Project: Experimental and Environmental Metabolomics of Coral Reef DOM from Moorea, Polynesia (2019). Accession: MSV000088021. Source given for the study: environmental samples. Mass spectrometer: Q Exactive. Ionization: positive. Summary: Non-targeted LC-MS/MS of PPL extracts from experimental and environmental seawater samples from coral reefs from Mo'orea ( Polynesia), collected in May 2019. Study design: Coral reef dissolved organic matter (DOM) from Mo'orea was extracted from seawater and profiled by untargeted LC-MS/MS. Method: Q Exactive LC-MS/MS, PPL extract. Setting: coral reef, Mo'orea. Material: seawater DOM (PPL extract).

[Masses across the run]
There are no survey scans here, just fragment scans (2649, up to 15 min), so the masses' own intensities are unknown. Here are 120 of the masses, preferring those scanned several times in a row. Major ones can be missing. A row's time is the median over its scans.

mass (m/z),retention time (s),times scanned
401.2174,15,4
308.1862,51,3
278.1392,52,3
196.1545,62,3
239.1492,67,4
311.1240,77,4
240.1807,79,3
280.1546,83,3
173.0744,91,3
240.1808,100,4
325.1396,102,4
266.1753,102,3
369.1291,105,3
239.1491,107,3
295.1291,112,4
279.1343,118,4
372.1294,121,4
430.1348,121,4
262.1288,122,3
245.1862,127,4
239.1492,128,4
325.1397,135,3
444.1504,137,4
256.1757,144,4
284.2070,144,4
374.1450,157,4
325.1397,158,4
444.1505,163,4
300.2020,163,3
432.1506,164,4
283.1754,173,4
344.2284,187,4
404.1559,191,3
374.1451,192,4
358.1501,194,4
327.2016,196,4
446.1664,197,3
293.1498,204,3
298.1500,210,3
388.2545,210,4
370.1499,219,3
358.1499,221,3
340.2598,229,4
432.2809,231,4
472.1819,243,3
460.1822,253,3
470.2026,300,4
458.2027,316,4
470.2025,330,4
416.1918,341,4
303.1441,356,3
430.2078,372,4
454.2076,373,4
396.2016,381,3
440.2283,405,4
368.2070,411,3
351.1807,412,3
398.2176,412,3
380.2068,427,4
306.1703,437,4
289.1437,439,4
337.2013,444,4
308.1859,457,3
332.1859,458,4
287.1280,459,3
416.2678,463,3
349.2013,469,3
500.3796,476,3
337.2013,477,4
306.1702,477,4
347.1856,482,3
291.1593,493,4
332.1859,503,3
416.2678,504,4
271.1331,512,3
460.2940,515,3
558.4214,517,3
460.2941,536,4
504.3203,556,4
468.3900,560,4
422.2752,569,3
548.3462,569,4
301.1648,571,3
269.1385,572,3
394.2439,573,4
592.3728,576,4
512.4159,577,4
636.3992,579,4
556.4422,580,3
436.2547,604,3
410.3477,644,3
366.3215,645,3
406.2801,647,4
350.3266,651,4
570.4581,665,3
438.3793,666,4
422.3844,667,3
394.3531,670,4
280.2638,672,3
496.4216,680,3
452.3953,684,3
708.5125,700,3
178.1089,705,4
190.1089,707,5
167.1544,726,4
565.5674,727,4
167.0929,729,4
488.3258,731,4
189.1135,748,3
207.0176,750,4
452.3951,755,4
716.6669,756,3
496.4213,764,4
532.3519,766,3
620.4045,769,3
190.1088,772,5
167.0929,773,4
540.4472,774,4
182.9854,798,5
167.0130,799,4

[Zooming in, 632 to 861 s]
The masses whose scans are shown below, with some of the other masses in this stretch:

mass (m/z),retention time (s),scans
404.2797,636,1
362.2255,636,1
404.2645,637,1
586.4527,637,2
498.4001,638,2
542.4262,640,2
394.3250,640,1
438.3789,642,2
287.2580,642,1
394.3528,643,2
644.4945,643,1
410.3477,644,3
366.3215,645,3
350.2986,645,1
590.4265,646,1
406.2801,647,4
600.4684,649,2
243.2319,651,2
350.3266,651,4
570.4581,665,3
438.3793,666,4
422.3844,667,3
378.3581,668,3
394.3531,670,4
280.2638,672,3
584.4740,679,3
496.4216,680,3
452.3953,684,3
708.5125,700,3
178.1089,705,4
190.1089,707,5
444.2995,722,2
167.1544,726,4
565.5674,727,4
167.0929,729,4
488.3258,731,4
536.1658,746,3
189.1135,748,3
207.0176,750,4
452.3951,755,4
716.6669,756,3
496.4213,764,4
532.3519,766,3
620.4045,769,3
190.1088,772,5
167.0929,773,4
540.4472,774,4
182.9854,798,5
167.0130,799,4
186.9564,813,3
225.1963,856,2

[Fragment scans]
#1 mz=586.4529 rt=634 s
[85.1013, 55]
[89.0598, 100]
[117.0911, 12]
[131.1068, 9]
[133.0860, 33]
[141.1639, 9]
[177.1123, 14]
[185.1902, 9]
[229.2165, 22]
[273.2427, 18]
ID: [M+NH4]+ of C29H60O10; a weak lead is CCCCCCCCCCCOCCOCCOCCOCCOCCOCCOCCOCCOCCO or something close to it. Confidence 0.51.
Fragment ions:
  85.1013 = C6H13+
  89.0598 = C4H9O2+
  117.0911 = C6H13O2+
  131.1068 = C7H15O2+
  133.0860 = C6H13O3+
  141.1639 = C10H21+
  177.1123 = C8H17O4+
  185.1902 = C12H25O+
  229.2165 = C14H29O2+
  273.2427 = C16H33O3+

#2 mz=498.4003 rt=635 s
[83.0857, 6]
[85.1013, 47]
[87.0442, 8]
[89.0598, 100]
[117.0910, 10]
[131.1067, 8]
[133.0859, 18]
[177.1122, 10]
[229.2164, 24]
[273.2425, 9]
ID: [M+NH4]+ of C25H52O8; a weak lead is CCCCCCCCCCCOCCOCCOCCOCCOCCOCCOCCO or something close to it. Confidence 0.51. Class: Organooxygen compounds.
Fragment ions:
  83.0857 = C6H11+
  85.1013 = C6H13+
  87.0442 = C4H7O2+
  89.0598 = C4H9O2+
  117.0910 = C6H13O2+
  131.1067 = C7H15O2+
  133.0859 = C6H13O3+
  177.1122 = C8H17O4+
  229.2164 = C14H29O2+
  273.2425 = C16H33O3+

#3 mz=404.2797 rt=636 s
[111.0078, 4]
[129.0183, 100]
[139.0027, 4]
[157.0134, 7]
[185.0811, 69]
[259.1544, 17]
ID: C24H38NO4+; most likely C24H34O4 as [M+NH4]+. No structure assigned. A better scan would help confirm this. Confidence 0.78.
Fragment ions:
  111.0078 = C5H3O3+
  129.0183 = C5H5O4+
  185.0811 = C9H13O4+

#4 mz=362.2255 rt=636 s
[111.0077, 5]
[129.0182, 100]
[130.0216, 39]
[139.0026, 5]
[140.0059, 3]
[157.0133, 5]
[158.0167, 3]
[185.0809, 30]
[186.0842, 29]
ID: Likely Tributyl citrate, CCCCOC(=O)CC(O)(CC(=O)OCCCC)C(=O)OCCCC or a close isomer (C18H32O7, [M+H]+). The selected precursor is its M+1 isotope peak. Confidence 0.87.

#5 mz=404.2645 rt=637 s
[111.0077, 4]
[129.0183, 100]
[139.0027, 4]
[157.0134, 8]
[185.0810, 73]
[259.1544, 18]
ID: C20H38NO7+; most likely C20H34O7 as [M+NH4]+. No structure assigned. Confidence 0.87.
Fragment ions:
  111.0077 = C5H3O3+
  129.0183 = C5H5O4+
  157.0134 = C6H5O5+
  185.0810 = C9H13O4+
  259.1544 = C13H23O5+

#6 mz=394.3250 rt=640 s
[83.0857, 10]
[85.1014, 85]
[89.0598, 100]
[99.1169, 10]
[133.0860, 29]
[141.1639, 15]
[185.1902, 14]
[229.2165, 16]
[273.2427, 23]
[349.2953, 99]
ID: Small ions: 141.1639 C10H21+, 133.0860 C6H13O3+, 99.1169 C7H15+, 89.0598 C4H9O2+, 85.1014 C6H13+, 83.0857 C6H11+. Commonly read as 133.0860 (polyethylene glycol unit), 89.0598 (polyethylene glycol unit), though other structures fit. No formula scored well. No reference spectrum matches.

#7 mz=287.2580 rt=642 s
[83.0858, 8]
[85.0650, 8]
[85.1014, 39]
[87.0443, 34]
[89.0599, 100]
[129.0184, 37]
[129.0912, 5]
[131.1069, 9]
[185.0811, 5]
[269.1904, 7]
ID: C17H35O3+; most likely C17H34O3 as [M+H]+. No structure assigned. Confidence 0.72.
Fragment ions:
  83.0858 = C6H11+
  85.0650 = C5H9O+
  85.1014 = C6H13+
  87.0443 = C4H7O2+
  129.0912 = C7H13O2+
  131.1069 = C7H15O2+
Ranked candidates for C17H34O3 [M+H]+:
  1-[2-(2-prop-2-enoxyethoxy)ethoxy]decane, C=CCOCCOCCOCCCCCCCCCC 44%
  something else 56%

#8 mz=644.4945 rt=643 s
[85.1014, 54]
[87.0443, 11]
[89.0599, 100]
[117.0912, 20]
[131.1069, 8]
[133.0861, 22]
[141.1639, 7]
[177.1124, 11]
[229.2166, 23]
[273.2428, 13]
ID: [M+NH4]+ of C32H66O11; a weak lead is CCCCCCCCCCCCOCCOCCOCCOCCOCCOCCOCCOCCOCCOCCO or something close to it. Confidence 0.52.
Fragment ions:
  85.1014 = C6H13+
  87.0443 = C4H7O2+
  89.0599 = C4H9O2+
  117.0912 = C6H13O2+
  131.1069 = C7H15O2+
  133.0861 = C6H13O3+
  141.1639 = C10H21+
  177.1124 = C8H17O4+
  229.2166 = C14H29O2+
  273.2428 = C16H33O3+

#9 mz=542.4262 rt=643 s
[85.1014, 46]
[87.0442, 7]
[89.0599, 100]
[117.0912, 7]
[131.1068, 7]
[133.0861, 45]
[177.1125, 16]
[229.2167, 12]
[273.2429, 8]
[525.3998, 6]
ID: [M+NH4]+ of C27H56O9; a weak lead is CCCCCCCCCCCOCCOCCOCCOCCOCCOCCOCCOCCO or something close to it. Confidence 0.50.
Fragment ions:
  85.1014 = C6H13+
  87.0442 = C4H7O2+
  89.0599 = C4H9O2+
  117.0912 = C6H13O2+
  131.1068 = C7H15O2+
  133.0861 = C6H13O3+
  177.1125 = C8H17O4+
  229.2167 = C14H29O2+
  273.2429 = C16H33O3+
  525.3998 = C27H57O9+ (NH3 lost)

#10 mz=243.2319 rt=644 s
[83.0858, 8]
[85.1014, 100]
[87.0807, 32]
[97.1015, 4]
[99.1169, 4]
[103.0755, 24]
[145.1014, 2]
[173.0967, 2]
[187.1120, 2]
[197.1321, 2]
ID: C15H31O2+; most likely C15H30O2 as [M+H]+. No structure assigned. Confidence 0.75.
Fragment ions:
  83.0858 = C6H11+
  85.1014 = C6H13+
  87.0807 = C5H11O+
  103.0755 = C5H11O2+

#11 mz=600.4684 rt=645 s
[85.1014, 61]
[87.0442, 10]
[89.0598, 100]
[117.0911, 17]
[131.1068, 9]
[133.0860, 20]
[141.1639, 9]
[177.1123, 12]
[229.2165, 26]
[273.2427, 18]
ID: Likely Polidocanol, CCCCCCCCCCCCOCCOCCOCCOCCOCCOCCOCCOCCOCCO or a close isomer (C30H62O10, [M+NH4]+). Confidence 0.86.
Fragment ions:
  85.1014 = C6H13+
  87.0442 = C4H7O2+
  89.0598 = C4H9O2+
  117.0911 = C6H13O2+
  131.1068 = C7H15O2+
  133.0860 = C6H13O3+
  141.1639 = C10H21+
  177.1123 = C8H17O4+
  229.2165 = C14H29O2+
  273.2427 = C16H33O3+

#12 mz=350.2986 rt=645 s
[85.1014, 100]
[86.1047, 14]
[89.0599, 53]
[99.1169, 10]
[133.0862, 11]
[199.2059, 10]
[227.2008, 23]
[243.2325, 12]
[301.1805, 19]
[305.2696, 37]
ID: C19H41O5+; most likely C19H40O5 as [M+H]+. No structure assigned. The selected precursor is its M+1 isotope peak. Confidence 0.90.

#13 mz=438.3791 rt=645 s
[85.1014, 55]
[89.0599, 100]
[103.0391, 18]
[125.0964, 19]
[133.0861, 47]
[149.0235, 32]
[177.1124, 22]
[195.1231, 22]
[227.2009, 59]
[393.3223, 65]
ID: C23H52NO6+; most likely C23H48O6 as [M+NH4]+. No structure assigned. Confidence 0.75.
Fragment ions:
  85.1014 = C6H13+
  103.0391 = C4H7O3+
  125.0964 = C8H13O+
  195.1231 = C8H19O5+
  227.2009 = C14H27O2+
  393.3223 = C21H45O6+ (C2H7N lost)

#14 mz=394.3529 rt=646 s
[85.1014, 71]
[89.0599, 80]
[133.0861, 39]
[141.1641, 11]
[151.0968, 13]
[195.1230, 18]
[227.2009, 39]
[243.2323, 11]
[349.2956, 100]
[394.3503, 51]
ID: Precursor loses C2H7N to 349.2956. Small ions: 151.0968 C6H15O4+, 141.1641 C10H21+, 133.0861 C6H13O3+, 89.0599 C4H9O2+, 85.1014 C6H13+. Commonly read as 133.0861 (polyethylene glycol unit), 89.0599 (polyethylene glycol unit), though other structures fit. No formula scored well. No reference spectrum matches.

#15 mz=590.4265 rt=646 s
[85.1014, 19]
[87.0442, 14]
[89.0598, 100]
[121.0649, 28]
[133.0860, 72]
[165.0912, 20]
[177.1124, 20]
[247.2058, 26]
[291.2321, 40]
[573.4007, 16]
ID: [M+NH4]+ of C31H56O9; a weak lead is CCCCCCCCCc1ccc(OCCOCCOCCOCCOCCOCCOCCOCCO)cc1 or something close to it. Confidence 0.52.
Fragment ions:
  85.1014 = C6H13+
  87.0442 = C4H7O2+
  121.0649 = C8H9O+
  165.0912 = C10H13O2+
  247.2058 = C17H27O+
  291.2321 = C19H31O2+
  573.4007 = C31H57O9+ (NH3 lost)
Ranked candidates for C31H56O9 [M+NH4]+:
  CCCCCCCCCc1ccc(OCCOCCOCCOCCOCCOCCOCCOCCO)cc1 30%
  CCCCCCC(C)(C)c1ccc(OCCOCCOCCOCCOCCOCCOCCOCCO)cc1 20%
  something else 50%

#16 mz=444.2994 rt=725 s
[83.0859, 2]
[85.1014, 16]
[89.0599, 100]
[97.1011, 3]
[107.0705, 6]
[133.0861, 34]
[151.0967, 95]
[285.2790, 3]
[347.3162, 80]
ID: Likely 2-[2-(2-tetradecoxyethoxy)ethoxy]ethyl hydrogen sulfate, CCCCCCCCCCCCCCOCCOCCOCCOS(=O)(=O)O or a close isomer (C20H42O7S, [M+NH4]+). Confidence 0.72.
Fragment ions:
  85.1014 = C6H13+
  89.0599 = C4H9O2+
  107.0705 = C4H11O3+
  133.0861 = C6H13O3+
  151.0967 = C6H15O4+
  347.3162 = C20H43O4+ (H3NO3S lost)

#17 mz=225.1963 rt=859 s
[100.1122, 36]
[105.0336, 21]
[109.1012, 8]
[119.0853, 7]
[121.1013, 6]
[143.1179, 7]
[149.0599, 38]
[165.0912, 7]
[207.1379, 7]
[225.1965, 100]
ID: Ion formula C13H25N2O+; adduct and structure open. Confidence 0.93.
Fragment ions:
  100.1122 = C6H14N+
  105.0336 = C7H5O+
  109.1012 = C8H13+
  119.0853 = C9H11+
  121.1013 = C9H13+
  143.1179 = C7H15N2O+ (C6H10 lost)
  225.1965 = C13H25N2O+ (precursor)

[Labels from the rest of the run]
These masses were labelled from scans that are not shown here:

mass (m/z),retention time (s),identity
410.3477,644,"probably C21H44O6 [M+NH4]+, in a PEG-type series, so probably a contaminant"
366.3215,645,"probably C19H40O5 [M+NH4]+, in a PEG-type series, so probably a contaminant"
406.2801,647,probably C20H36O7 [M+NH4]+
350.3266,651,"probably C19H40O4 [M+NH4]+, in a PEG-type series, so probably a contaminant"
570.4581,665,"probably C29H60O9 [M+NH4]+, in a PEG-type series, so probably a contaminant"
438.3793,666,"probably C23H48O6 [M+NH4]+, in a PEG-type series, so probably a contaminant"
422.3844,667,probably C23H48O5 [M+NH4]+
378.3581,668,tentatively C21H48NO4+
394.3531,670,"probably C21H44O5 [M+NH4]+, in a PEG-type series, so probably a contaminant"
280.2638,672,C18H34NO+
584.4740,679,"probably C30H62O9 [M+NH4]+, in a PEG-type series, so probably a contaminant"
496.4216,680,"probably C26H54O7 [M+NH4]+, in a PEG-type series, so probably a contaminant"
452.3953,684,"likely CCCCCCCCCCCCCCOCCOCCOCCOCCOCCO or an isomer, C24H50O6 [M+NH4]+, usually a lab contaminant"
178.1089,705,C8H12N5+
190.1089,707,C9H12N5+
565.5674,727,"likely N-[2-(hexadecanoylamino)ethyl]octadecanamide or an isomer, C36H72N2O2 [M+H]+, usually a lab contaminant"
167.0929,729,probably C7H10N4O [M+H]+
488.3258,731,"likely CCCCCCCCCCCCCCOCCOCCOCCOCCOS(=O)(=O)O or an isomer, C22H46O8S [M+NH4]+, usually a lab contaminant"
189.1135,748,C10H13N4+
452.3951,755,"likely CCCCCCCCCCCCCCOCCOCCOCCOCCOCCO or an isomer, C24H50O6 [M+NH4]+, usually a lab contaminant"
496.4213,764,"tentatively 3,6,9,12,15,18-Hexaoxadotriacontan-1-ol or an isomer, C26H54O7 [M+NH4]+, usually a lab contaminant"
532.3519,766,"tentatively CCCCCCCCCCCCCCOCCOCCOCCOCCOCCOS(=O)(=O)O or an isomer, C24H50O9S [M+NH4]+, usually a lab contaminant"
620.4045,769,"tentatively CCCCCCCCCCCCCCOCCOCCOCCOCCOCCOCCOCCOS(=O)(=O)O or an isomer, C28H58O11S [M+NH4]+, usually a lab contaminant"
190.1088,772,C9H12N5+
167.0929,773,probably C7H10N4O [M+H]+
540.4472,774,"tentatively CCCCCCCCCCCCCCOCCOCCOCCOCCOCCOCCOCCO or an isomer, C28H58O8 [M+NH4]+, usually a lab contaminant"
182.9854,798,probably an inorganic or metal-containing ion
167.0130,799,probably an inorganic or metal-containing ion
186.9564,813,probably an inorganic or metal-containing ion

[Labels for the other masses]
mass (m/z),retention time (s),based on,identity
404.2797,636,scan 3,probably C24H34O4 [M+NH4]+
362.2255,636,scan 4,perhaps an isotope peak of C18H33O7+
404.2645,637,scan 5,probably C20H34O7 [M+NH4]+
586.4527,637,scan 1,"tentatively CCCCCCCCCCCOCCOCCOCCOCCOCCOCCOCCOCCOCCO or an isomer, C29H60O10 [M+NH4]+, usually a lab contaminant"
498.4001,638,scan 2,"tentatively CCCCCCCCCCCOCCOCCOCCOCCOCCOCCOCCO or an isomer, C25H52O8 [M+NH4]+, usually a lab contaminant"
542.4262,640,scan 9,"tentatively CCCCCCCCCCCOCCOCCOCCOCCOCCOCCOCCOCCO or an isomer, C27H56O9 [M+NH4]+, usually a lab contaminant"
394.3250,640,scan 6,unassigned
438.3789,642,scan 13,"probably C23H48O6 [M+NH4]+, in a PEG-type series, so probably a contaminant"
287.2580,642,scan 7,probably C17H34O3 [M+H]+
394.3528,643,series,"likely an ethoxylated polymer, one of a series 44.026 Da apart in neutral mass"
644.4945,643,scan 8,"tentatively CCCCCCCCCCCCOCCOCCOCCOCCOCCOCCOCCOCCOCCOCCO or an isomer, C32H66O11 [M+NH4]+, usually a lab contaminant"
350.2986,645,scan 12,perhaps an isotope peak of C19H41O5+
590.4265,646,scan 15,"tentatively CCCCCCCCCc1ccc(OCCOCCOCCOCCOCCOCCOCCOCCO)cc1 or an isomer, C31H56O9 [M+NH4]+, usually a lab contaminant"
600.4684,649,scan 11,"likely Polidocanol or an isomer, C30H62O10 [M+NH4]+, usually a lab contaminant"
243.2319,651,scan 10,probably C15H30O2 [M+H]+
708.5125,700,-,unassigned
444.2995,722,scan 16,"likely 2-[2-(2-tetradecoxyethoxy)ethoxy]ethyl hydrogen sulfate or an isomer, C20H42O7S [M+NH4]+, usually a lab contaminant"
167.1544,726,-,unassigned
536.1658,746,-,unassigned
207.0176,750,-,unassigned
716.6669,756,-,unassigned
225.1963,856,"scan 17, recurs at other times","C13H25N2O+ (perhaps background, or a peak's tail)"